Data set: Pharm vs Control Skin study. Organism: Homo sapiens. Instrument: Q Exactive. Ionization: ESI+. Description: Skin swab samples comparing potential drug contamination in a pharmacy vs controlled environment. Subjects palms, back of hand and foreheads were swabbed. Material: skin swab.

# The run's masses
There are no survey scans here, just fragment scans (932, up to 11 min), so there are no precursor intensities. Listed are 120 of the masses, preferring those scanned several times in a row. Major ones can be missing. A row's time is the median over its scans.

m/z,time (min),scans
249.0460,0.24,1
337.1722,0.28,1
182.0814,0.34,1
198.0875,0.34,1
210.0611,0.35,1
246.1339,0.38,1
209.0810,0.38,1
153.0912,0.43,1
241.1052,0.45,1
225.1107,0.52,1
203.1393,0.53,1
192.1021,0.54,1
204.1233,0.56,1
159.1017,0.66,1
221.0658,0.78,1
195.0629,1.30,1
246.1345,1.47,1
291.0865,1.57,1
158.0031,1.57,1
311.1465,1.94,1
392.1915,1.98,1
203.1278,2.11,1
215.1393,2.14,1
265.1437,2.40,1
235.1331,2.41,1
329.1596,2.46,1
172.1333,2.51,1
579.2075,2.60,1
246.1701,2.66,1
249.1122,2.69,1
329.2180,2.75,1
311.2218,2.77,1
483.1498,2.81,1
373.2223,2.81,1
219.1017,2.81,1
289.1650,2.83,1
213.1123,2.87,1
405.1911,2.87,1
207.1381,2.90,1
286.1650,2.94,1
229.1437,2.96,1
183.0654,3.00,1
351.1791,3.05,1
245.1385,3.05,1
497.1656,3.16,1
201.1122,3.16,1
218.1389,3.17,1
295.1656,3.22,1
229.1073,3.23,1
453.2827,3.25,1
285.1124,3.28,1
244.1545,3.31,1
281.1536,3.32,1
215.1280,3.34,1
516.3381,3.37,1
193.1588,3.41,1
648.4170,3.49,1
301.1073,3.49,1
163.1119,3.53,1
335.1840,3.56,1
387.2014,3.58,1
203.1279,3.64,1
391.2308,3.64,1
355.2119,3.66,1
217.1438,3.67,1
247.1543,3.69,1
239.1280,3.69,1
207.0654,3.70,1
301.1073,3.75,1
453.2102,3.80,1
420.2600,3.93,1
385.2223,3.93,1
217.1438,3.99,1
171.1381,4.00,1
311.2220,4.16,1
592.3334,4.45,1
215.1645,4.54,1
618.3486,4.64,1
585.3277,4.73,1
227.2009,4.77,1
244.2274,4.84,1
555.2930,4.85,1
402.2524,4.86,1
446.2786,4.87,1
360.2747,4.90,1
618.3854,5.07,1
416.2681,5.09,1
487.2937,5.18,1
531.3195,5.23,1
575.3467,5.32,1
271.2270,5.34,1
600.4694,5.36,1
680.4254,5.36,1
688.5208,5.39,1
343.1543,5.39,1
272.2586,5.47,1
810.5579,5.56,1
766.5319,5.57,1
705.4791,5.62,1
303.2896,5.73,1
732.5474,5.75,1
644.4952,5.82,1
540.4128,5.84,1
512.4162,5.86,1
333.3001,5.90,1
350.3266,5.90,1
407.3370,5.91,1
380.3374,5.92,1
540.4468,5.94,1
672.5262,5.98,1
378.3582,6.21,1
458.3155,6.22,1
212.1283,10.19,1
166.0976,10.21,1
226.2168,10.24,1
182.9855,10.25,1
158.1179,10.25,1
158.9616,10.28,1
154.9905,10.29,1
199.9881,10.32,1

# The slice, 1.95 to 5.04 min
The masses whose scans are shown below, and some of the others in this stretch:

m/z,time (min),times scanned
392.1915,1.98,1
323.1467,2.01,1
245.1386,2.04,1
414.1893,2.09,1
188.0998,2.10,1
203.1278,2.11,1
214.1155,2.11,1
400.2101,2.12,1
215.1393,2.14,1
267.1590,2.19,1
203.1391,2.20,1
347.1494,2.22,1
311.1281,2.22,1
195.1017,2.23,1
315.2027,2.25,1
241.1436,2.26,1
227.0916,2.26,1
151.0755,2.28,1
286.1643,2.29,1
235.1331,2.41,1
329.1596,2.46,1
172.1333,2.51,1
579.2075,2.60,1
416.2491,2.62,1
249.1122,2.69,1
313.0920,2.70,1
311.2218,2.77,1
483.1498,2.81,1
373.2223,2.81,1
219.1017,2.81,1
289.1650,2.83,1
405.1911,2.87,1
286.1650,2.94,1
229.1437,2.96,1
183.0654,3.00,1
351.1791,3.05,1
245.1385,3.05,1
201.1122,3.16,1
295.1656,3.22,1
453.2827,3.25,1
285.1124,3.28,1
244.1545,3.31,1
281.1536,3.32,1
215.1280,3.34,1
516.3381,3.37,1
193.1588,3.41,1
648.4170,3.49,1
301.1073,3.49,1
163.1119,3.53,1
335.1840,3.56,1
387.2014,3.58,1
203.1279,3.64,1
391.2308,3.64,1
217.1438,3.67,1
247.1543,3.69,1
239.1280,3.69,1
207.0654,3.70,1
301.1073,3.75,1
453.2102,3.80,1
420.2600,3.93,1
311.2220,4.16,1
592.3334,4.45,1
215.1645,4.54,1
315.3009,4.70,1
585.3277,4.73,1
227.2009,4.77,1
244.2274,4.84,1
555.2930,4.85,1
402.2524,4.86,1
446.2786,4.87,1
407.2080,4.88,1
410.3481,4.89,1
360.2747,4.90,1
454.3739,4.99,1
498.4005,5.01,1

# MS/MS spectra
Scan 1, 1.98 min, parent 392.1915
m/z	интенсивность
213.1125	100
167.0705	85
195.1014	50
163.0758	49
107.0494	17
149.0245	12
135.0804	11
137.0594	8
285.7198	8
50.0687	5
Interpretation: [M+NH4]+ of C17H26O9; a weak lead is Dihydrosyringin, COc1cc(CCCO)cc(OC)c1OC1OC(CO)C(O)C(O)C1O or something close to it. Estimated probability 0.61. Likely class: Organooxygen compounds.
Peak formulas, by exact mass:
  107.0494 C7H7O+
  135.0804 C9H11O+
  137.0594 C8H9O2+
  149.0245 C8H5O3+
  163.0758 C10H11O2+
  167.0705 C9H11O3+
  195.1014 C11H15O3+
  213.1125 C11H17O4+

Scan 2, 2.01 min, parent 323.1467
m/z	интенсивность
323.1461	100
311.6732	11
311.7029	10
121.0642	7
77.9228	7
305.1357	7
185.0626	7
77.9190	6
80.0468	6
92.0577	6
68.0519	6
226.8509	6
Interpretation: The ion is C15H24NaO6+. This scan alone may not settle the call.

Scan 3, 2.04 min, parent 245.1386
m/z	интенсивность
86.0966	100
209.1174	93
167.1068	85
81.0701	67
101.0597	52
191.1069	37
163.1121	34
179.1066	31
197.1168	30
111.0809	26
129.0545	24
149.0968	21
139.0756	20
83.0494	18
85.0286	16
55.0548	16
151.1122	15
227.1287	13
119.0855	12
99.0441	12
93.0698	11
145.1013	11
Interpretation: Losses from the precursor: H2O to 227.1287, 2 H2O to 209.1174, 3 H2O to 191.1069. By mass alone: 167.1068 C10H15O2+, 151.1122 C10H15O+, 139.0756 C8H11O2+, 129.0545 C6H9O3+, 111.0809 C7H11O+, 101.0597 C5H9O2+, 99.0441 C5H7O2+, 93.0698 C7H9+, 86.0966 C5H12N+, 85.0286 C4H5O2+, 83.0494 C5H7O+, 81.0701 C6H9+.

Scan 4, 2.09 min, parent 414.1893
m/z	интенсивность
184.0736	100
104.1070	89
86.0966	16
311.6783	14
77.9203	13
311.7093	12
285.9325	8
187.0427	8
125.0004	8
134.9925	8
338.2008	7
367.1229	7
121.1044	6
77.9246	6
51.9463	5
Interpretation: Tentatively the lipid LPC 8:1;O2 (C16H32NO9P, [M+H]+). Estimated probability 0.65.
Peak formulas, by exact mass:
  86.0966 C5H12N+
  104.1070 C5H14NO+
  125.0004 C2H6O4P+
  134.9925 C3H3O6+
  184.0736 C5H15NO4P+

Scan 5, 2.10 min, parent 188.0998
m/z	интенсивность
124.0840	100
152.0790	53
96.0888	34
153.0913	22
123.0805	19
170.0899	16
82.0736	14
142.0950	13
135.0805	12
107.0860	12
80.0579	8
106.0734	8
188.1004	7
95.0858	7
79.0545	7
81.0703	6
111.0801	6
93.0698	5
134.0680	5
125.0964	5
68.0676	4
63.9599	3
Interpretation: The ion is C9H15O4+. The selected precursor is its M+1 isotope peak.

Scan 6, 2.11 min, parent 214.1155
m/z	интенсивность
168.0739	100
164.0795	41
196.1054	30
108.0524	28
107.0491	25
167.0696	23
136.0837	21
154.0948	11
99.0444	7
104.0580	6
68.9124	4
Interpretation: The ion is C11H17O4+. The selected precursor is its M+1 isotope peak.

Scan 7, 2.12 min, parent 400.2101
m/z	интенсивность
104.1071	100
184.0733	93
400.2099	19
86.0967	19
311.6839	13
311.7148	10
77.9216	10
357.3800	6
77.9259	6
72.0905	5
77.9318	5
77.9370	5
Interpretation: Tentatively the lipid LPC 8:0;O (C16H34NO8P, [M+H]+). Estimated probability 0.60.
Peak formulas, by exact mass:
  86.0967 C5H12N+
  104.1071 C5H14NO+
  184.0733 C5H15NO4P+
  400.2099 C16H35NO8P+ precursor

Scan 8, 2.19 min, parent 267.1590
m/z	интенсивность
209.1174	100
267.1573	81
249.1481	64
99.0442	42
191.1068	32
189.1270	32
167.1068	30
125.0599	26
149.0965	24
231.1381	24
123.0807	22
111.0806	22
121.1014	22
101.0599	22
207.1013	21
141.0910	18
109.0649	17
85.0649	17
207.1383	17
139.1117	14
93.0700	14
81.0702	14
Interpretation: The ion is C15H23O4+. Estimated probability 1.00.
Peak formulas, by exact mass:
  81.0702 C6H9+
  85.0649 C5H9O+
  93.0700 C7H9+
  99.0442 C5H7O2+
  101.0599 C5H9O2+
  109.0649 C7H9O+
  111.0806 C7H11O+
  121.1014 C9H13+
  123.0807 C8H11O+
  125.0599 C7H9O2+
  139.1117 C9H15O+
  141.0910 C8H13O2+
  149.0965 C10H13O+
  167.1068 C10H15O2+
  189.1270 C13H17O+ loss of C2H6O3
  191.1068 C12H15O2+ loss of C3H8O2
  207.1013 C12H15O3+ loss of C3H8O
  207.1383 C13H19O2+ loss of C2H4O2
  209.1174 C12H17O3+ loss of C3H6O
  231.1381 C15H19O2+ loss of 2 H2O
  249.1481 C15H21O3+ loss of H2O
  267.1573 C15H23O4+ precursor

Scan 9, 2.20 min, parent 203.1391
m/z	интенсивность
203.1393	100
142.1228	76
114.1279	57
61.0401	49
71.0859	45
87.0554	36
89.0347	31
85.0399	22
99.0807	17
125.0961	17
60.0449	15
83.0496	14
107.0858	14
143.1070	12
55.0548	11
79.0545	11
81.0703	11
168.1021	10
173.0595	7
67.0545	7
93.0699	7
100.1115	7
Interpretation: The ion is C9H19N2O3+. Estimated probability 1.00.
Peak formulas, by exact mass:
  55.0548 C4H7+
  60.0449 C2H6NO+
  67.0545 C5H7+
  71.0859 C5H11+
  79.0545 C6H7+
  81.0703 C6H9+
  83.0496 C5H7O+
  85.0399 C3H5N2O+
  87.0554 C3H7N2O+
  89.0347 C2H5N2O2+
  93.0699 C7H9+
  99.0807 C6H11O+
  100.1115 C6H14N+
  107.0858 C8H11+
  114.1279 C7H16N+ loss of C2H3NO3
  125.0961 C8H13O+ loss of CH6N2O2
  142.1228 C8H16NO+ loss of CH3NO2
  143.1070 C8H15O2+ loss of CH4N2O
  168.1021 C9H14NO2+ loss of H2O + NH3
  203.1393 C9H19N2O3+ precursor

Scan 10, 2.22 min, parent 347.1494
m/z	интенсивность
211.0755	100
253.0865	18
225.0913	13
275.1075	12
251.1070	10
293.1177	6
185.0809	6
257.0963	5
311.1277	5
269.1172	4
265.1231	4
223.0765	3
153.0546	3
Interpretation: [M+H]+ of C19H22O6; a weak lead is Oc1ccc2cc1-c1cc(ccc1O)CC(O)C(O)CC(O)C(O)C2 or something close to it. Estimated probability 0.50.
Chance of each structure for C19H22O6 [M+H]+:
  Oc1ccc2cc1-c1cc(ccc1O)CC(O)C(O)CC(O)C(O)C2, p=0.35
  Oc1ccc2cc1-c1cc(ccc1O)CC(O)C(O)C(O)CC(O)C2, p=0.11
  none of these, p=0.54
Peak formulas, by exact mass:
  185.0809 C9H13O4+
  211.0755 C14H11O2+
  225.0913 C15H13O2+
  251.1070 C17H15O2+
  253.0865 C16H13O3+
  257.0963 C19H13O+
  269.1172 C17H17O3+ loss of C2H6O3
  275.1075 C19H15O2+
  293.1177 C19H17O3+ loss of 3 H2O
  311.1277 C19H19O4+ loss of 2 H2O

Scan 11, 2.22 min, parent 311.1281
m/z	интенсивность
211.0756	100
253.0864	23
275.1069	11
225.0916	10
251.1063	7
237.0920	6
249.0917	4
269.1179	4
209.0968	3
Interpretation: Elutes with scan 10, and together they fit one molecule, C19H22O6, as [M+H]+ there and [M+H-2H2O]+ here. That would make the ion C19H19O4+.
Chance of each structure for C19H18O4 [M+H]+:
  O=C1CCc2ccc(O)c(c2)-c2cc(ccc2O)CCC(=O)C1 (in silico), p=0.11
  O=C1C=CC(O)Cc2ccc(O)c(c2)-c2cc(ccc2O)CC1, p=0.06
  none of these, p=0.83
Peak formulas, by exact mass:
  211.0756 C14H11O2+
  225.0916 C15H13O2+ loss of C4H6O2
  237.0920 C16H13O2+ loss of C3H6O2
  249.0917 C17H13O2+ loss of C2H6O2
  251.1063 C17H15O2+ loss of C2H4O2
  253.0864 C16H13O3+ loss of C3H6O
  275.1069 C19H15O2+ loss of 2 H2O

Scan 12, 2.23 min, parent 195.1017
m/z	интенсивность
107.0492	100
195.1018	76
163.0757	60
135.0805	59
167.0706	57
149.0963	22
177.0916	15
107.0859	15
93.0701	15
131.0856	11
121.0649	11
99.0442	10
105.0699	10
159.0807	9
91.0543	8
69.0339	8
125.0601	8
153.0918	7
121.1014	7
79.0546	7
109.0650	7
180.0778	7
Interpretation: The ion is C11H15O3+. Estimated probability 1.00.
Peak formulas, by exact mass:
  69.0339 C4H5O+
  79.0546 C6H7+
  91.0543 C7H7+
  93.0701 C7H9+
  99.0442 C5H7O2+ loss of C6H8O
  105.0699 C8H9+ loss of C3H6O3
  107.0492 C7H7O+ loss of C4H8O2
  107.0859 C8H11+ loss of C3H4O3
  109.0650 C7H9O+ loss of C4H6O2
  121.0649 C8H9O+ loss of C3H6O2
  121.1014 C9H13+ loss of C2H2O3
  125.0601 C7H9O2+ loss of C4H6O
  131.0856 C10H11+ loss of CH2O2 + H2O
  135.0805 C9H11O+ loss of C2H4O2
  149.0963 C10H13O+ loss of CH2O2
  153.0918 C9H13O2+ loss of C2H2O
  159.0807 C11H11O+ loss of 2 H2O
  163.0757 C10H11O2+ loss of CH4O
  167.0706 C9H11O3+ loss of C2H4
  177.0916 C11H13O2+ loss of H2O
  195.1018 C11H15O3+ precursor

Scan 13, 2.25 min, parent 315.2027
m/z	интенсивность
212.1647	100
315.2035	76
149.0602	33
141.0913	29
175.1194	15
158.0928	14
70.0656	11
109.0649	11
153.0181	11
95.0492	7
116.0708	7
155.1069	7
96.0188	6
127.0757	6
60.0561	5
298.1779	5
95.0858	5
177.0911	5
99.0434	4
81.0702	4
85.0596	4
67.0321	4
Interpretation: Ion C14H27N4O4+, likely [M+H]+ of C14H26N4O4; structure open. Estimated probability 0.71.
Peak formulas, by exact mass:
  70.0656 C4H8N+
  81.0702 C6H9+
  95.0492 C6H7O+
  95.0858 C7H11+
  96.0188 C3H2N3O+
  99.0434 C5H7O2+
  109.0649 C7H9O+
  116.0708 C5H10NO2+
  127.0757 C7H11O2+
  141.0913 C8H13O2+
  149.0602 C9H9O2+
  153.0181 C7H5O4+
  155.1069 C9H15O2+
  158.0928 C6H12N3O2+
  175.1194 C6H15N4O2+
  177.0911 C11H13O2+
  212.1647 C12H22NO2+
  315.2035 C14H27N4O4+ precursor

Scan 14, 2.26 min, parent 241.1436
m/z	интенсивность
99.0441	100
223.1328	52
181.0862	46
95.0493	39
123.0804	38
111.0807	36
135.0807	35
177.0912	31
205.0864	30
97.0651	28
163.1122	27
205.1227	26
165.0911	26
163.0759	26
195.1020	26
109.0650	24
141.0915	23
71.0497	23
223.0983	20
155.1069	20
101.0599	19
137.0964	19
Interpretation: The ion is C13H21O4+. Estimated probability 0.99.
Chance of each structure for C13H20O4 [M+H]+:
  tridecane-2,5,8,11-tetrone, CCC(=O)CCC(=O)CCC(=O)CCC(C)=O, p=0.10
  tridecane-2,5,8,12-tetrone, CC(=O)CCCC(=O)CCC(=O)CCC(C)=O, p=0.06
  tridecane-2,5,9,12-tetrone, CC(=O)CCC(=O)CCCC(=O)CCC(C)=O, p=0.06
  none of these, p=0.78
Peak formulas, by exact mass:
  71.0497 C4H7O+
  95.0493 C6H7O+
  97.0651 C6H9O+
  99.0441 C5H7O2+
  101.0599 C5H9O2+
  109.0650 C7H9O+
  111.0807 C7H11O+
  123.0804 C8H11O+
  135.0807 C9H11O+
  137.0964 C9H13O+
  141.0915 C8H13O2+
  155.1069 C9H15O2+ loss of C4H6O2
  163.0759 C10H11O2+
  163.1122 C11H15O+ loss of C2H6O3
  165.0911 C10H13O2+ loss of C3H8O2
  177.0912 C11H13O2+
  181.0862 C10H13O3+ loss of C3H8O
  195.1020 C11H15O3+ loss of C2H6O
  205.1227 C13H17O2+ loss of 2 H2O
  223.1328 C13H19O3+ loss of H2O

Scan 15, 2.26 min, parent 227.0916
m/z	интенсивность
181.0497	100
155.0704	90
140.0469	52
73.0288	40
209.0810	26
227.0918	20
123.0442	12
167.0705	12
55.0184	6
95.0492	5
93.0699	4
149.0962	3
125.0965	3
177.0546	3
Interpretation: Ion C11H15O5+, likely [M+H]+ of C11H14O5; structure open. Estimated probability 0.97. Likely class: Organooxygen compounds.
Chance of each structure for C11H14O5 [M+H]+:
  COc1cc(C(=O)CCO)cc(OC)c1O, p=0.40
  none of these, p=0.60
Peak formulas, by exact mass:
  55.0184 C3H3O+
  73.0288 C3H5O2+
  95.0492 C6H7O+
  123.0442 C7H7O2+
  140.0469 C7H8O3+•
  155.0704 C8H11O3+ loss of C3H4O2
  167.0705 C9H11O3+ loss of C2H4O2
  181.0497 C9H9O4+ loss of C2H6O
  209.0810 C11H13O4+ loss of H2O
  227.0918 C11H15O5+ precursor

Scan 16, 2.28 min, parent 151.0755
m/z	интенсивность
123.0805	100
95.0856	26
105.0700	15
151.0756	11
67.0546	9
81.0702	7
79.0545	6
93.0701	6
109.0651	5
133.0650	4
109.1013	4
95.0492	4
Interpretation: The ion is C9H11O2+. Estimated probability 1.00.
Peak formulas, by exact mass:
  67.0546 C5H7+ loss of C4H4O2
  79.0545 C6H7+ loss of C3H4O2
  81.0702 C6H9+ loss of C3H2O2
  93.0701 C7H9+ loss of C2H2O2
  95.0856 C7H11+ loss of C2O2
  105.0700 C8H9+ loss of CH2O2
  109.0651 C7H9O+ loss of C2H2O
  123.0805 C8H11O+ loss of CO
  133.0650 C9H9O+ loss of H2O
  151.0756 C9H11O2+ precursor

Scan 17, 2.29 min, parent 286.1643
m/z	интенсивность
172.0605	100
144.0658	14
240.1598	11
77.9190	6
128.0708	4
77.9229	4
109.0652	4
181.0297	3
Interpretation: Ion C14H24NO5+, likely [M+H]+ of C14H23NO5; structure open. Estimated probability 0.94.
Peak formulas, by exact mass:
  128.0708 C6H10NO2+
  144.0658 C6H10NO3+
  172.0605 C7H10NO4+
  240.1598 C13H22NO3+ loss of CH2O2

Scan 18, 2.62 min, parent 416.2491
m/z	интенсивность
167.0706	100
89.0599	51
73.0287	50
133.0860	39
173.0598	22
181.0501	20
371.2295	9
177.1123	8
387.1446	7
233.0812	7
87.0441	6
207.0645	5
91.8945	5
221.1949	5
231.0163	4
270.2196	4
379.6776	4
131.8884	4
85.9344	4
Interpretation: Ion C17H38NO10+, likely [M+NH4]+ of C17H34O10; structure open. Estimated probability 0.89.
Chance of each structure for C17H34O10 [M+NH4]+:
  O=COCCOCCOCCOCCOCCOCCOCCOCCO (in silico), p=0.13
  O=C(O)CCOCCOCCOCCOCCOCCOCCOCCO, p=0.06
  COC(=O)COCCOCCOCCOCCOCCOCCOCCO, p=0.03
  none of these, p=0.78
Peak formulas, by exact mass:
  73.0287 C3H5O2+
  87.0441 C4H7O2+
  89.0599 C4H9O2+
  133.0860 C6H13O3+
  167.0706 C9H11O3+
  173.0598 C11H9O2+
  177.1123 C8H17O4+
  181.0501 C9H9O4+
  207.0645 C11H11O4+

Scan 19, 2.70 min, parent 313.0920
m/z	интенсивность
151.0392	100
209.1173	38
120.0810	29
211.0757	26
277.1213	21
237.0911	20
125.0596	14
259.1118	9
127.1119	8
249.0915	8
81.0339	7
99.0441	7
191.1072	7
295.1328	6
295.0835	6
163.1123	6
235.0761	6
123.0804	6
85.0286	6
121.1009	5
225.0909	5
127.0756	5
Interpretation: Losses from the precursor: C6H10O5 to 151.0392. Ranked ion formulas (unconfirmed): C14H17O8+ 0.91. If right, neutral C14H16O8, [M+H]+. Under C14H17O8+: assigned ions: 191.1072 C12H15O2+, 163.1123 C11H15O+, 151.0392 C8H7O3+, 127.0756 C7H11O2+, 125.0596 C7H9O2+, 123.0804 C8H11O+, 121.1009 C9H13+, 99.0441 C5H7O2+, 85.0286 C4H5O2+, 81.0339 C5H5O+.

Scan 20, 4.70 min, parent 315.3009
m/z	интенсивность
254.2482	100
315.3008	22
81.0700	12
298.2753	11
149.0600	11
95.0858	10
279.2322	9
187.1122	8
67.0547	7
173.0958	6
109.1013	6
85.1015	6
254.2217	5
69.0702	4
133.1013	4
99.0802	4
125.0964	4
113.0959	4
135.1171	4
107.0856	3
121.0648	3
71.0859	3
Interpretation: Ion C18H39N2O2+, likely [M+H]+ of C18H38N2O2; structure open. Estimated probability 0.97.
Chance of each structure for C18H38N2O2 [M+H]+:
  N-[2-(2-hydroxyethylamino)ethyl]tetradecanamide, CCCCCCCCCCCCCC(=O)NCCNCCO, p=0.12
  none of these, p=0.88
Peak formulas, by exact mass:
  67.0547 C5H7+
  69.0702 C5H9+
  81.0700 C6H9+
  85.1015 C6H13+
  95.0858 C7H11+
  99.0802 C6H11O+
  109.1013 C8H13+
  125.0964 C8H13O+
  133.1013 C10H13+
  254.2482 C16H32NO+ loss of C2H7NO
  298.2753 C18H36NO2+ loss of NH3
  315.3008 C18H39N2O2+ precursor

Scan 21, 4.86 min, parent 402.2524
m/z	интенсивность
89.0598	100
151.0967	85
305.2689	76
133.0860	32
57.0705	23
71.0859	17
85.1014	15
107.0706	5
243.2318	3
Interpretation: Ion formula probably C17H40NO7S+. Estimated probability 0.81.
Chance of each structure for C17H36O7S [M+NH4]+:
  2-[2-(2-undecoxyethoxy)ethoxy]ethyl hydrogen sulfate, CCCCCCCCCCCOCCOCCOCCOS(=O)(=O)O, p=0.38
  none of these, p=0.62
Peak formulas, by exact mass:
  57.0705 C4H9+
  71.0859 C5H11+
  85.1014 C6H13+
  89.0598 C4H9O2+
  107.0706 C4H11O3+
  133.0860 C6H13O3+
  151.0967 C6H15O4+
  305.2689 C17H37O4+ loss of H3NO3S

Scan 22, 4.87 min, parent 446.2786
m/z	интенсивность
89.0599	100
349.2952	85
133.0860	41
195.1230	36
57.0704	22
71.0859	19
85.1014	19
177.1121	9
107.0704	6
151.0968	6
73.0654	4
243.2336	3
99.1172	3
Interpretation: [M+NH4]+ of C19H40O8S; a weak lead is CCCCCCCCCCCOCCOCCOCCOCCOS(=O)(=O)O or something close to it. Estimated probability 0.59. Likely class: Organic sulfuric acids and derivatives.
Peak formulas, by exact mass:
  57.0704 C4H9+
  71.0859 C5H11+
  85.1014 C6H13+
  89.0599 C4H9O2+
  107.0704 C4H11O3+
  133.0860 C6H13O3+
  151.0968 C6H15O4+
  177.1121 C8H17O4+
  195.1230 C8H19O5+
  349.2952 C19H41O5+ loss of H3NO3S

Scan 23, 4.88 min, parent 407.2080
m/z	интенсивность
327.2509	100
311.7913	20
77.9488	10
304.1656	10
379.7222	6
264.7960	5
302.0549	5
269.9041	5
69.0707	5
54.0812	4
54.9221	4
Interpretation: Ion formula probably C17H36NaO7S+. Another ion of the same compound would help confirm this. Estimated probability 0.79.
Peak formulas, by exact mass:
  69.0707 C5H9+
  327.2509 C17H36NaO4+ loss of SO3

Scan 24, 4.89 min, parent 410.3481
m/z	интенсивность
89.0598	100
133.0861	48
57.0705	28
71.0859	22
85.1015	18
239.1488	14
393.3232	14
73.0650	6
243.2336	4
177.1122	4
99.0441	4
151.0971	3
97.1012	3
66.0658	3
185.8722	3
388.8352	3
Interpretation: [M+NH4]+ of C21H44O6; a weak lead is 2-[2-[2-[2-(2-undecoxyethoxy)ethoxy]ethoxy]ethoxy]ethanol, CCCCCCCCCCCOCCOCCOCCOCCOCCO or something close to it. Estimated probability 0.57. Likely class: Organooxygen compounds.
Peak formulas, by exact mass:
  57.0705 C4H9+
  71.0859 C5H11+
  73.0650 C4H9O+
  85.1015 C6H13+
  239.1488 C10H23O6+

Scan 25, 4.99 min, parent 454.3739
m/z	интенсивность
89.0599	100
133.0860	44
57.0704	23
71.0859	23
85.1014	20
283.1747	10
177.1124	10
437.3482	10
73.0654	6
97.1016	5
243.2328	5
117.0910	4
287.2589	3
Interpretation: [M+NH4]+ of C23H48O7; a weak lead is CCCCCCCCCCCOCCOCCOCCOCCOCCOCCO or something close to it. Estimated probability 0.67. Likely class: Organooxygen compounds.
Peak formulas, by exact mass:
  57.0704 C4H9+
  71.0859 C5H11+
  73.0654 C4H9O+
  85.1014 C6H13+
  89.0599 C4H9O2+
  97.1016 C7H13+
  133.0860 C6H13O3+
  177.1124 C8H17O4+
  243.2328 C15H31O2+
  283.1747 C12H27O7+
  437.3482 C23H49O7+ loss of NH3

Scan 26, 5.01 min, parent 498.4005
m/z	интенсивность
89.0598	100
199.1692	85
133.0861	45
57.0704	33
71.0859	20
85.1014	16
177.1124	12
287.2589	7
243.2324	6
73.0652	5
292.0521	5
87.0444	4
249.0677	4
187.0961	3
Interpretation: [M+NH4]+ of C25H52O8; a weak lead is CCCCCCCCCCCOCCOCCOCCOCCOCCOCCOCCO or something close to it. Estimated probability 0.66. Likely class: Organooxygen compounds.
Peak formulas, by exact mass:
  57.0704 C4H9+
  71.0859 C5H11+
  73.0652 C4H9O+
  85.1014 C6H13+
  87.0444 C4H7O2+
  89.0598 C4H9O2+
  133.0861 C6H13O3+
  177.1124 C8H17O4+
  199.1692 C12H23O2+
  243.2324 C15H31O2+

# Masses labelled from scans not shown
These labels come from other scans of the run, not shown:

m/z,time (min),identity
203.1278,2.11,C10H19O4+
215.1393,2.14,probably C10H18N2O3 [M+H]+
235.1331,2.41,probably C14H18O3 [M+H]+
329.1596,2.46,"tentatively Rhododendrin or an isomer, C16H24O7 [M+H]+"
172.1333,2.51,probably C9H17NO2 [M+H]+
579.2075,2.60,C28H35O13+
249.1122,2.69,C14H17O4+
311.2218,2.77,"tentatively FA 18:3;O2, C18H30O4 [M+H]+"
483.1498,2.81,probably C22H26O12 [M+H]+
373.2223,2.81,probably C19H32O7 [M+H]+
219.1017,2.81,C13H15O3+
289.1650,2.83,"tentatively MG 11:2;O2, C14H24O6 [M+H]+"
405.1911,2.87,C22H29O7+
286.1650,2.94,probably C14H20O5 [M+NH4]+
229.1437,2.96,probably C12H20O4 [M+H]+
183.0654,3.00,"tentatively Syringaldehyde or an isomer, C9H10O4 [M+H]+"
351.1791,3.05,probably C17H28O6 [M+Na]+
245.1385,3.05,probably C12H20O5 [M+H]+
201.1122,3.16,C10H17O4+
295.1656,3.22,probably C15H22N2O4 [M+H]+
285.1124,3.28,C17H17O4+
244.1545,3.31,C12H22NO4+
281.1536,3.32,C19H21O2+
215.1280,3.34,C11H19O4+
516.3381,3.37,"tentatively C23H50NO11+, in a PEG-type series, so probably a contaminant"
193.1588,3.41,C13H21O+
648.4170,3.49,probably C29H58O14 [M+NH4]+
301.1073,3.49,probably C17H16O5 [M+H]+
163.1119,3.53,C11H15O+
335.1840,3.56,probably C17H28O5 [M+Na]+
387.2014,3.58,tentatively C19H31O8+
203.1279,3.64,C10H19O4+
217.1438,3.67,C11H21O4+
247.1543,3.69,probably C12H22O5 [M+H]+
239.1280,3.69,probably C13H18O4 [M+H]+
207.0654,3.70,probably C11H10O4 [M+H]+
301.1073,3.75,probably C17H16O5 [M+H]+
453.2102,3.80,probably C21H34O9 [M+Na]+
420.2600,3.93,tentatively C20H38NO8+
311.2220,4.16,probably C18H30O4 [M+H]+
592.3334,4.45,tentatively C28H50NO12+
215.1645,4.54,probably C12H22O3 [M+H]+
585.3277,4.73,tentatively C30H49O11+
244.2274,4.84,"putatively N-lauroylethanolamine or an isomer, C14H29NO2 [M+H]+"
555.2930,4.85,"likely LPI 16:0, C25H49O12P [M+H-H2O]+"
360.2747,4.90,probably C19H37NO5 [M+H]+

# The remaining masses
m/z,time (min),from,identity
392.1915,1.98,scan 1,"tentatively Dihydrosyringin or an isomer, C17H26O9 [M+NH4]+"
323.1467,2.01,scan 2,probably C15H24NaO6+
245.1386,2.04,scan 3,unknown
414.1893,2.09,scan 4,"tentatively LPC 8:1;O2, C16H32NO9P [M+H]+"
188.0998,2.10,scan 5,perhaps an isotope peak of C9H15O4+
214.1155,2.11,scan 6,perhaps an isotope peak of C11H17O4+
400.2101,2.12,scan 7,"tentatively LPC 8:0;O, C16H34NO8P [M+H]+"
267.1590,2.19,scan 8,C15H23O4+
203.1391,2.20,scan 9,C9H19N2O3+
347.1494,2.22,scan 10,"tentatively Oc1ccc2cc1-c1cc(ccc1O)CC(O)C(O)CC(O)C(O)C2 or an isomer, C19H22O6 [M+H]+"
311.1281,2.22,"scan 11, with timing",probably [M+H-2H2O]+ of the molecule that gives 347.1494 (tentatively Oc1ccc2cc1-c1cc(ccc1O)CC(O)C(O)CC(O)C(O)C2 or an isomer)
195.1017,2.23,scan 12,C11H15O3+
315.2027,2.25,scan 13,probably C14H26N4O4 [M+H]+
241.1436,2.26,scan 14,C13H21O4+
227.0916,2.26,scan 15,probably C11H14O5 [M+H]+
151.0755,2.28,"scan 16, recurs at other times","C9H11O2+ (perhaps background, or a peak's tail)"
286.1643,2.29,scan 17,probably C14H23NO5 [M+H]+
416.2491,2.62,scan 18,probably C17H34O10 [M+NH4]+
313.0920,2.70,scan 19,unknown
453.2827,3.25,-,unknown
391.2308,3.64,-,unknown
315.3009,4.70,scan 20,probably C18H38N2O2 [M+H]+
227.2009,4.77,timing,probably [M+H-NH3]+ of the molecule that gives 244.2274 (putatively N-lauroylethanolamine or an isomer)
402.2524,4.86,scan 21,tentatively C17H40NO7S+
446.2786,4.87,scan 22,"tentatively CCCCCCCCCCCOCCOCCOCCOCCOS(=O)(=O)O or an isomer, C19H40O8S [M+NH4]+, usually a lab contaminant"
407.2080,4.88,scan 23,tentatively C17H36NaO7S+
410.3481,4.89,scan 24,"tentatively 2-[2-[2-[2-(2-undecoxyethoxy)ethoxy]ethoxy]ethoxy]ethanol or an isomer, C21H44O6 [M+NH4]+, usually a lab contaminant"
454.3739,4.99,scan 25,"tentatively CCCCCCCCCCCOCCOCCOCCOCCOCCOCCO or an isomer, C23H48O7 [M+NH4]+, usually a lab contaminant"
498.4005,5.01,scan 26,"tentatively CCCCCCCCCCCOCCOCCOCCOCCOCCOCCOCCO or an isomer, C25H52O8 [M+NH4]+, usually a lab contaminant"

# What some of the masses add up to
- At 2.22 min, 2 masses probably come from one molecule, tentatively Oc1ccc2cc1-c1cc(ccc1O)CC(O)C(O)CC(O)C(O)C2 or an isomer (C19H22O6): 347.1494 [M+H]+ and 311.1281 [M+H-2H2O]+.
- At 4.84 min, 2 masses probably come from one molecule, putatively N-lauroylethanolamine or an isomer (C14H29NO2): 244.2274 [M+H]+ and 227.2009 [M+H-NH3]+.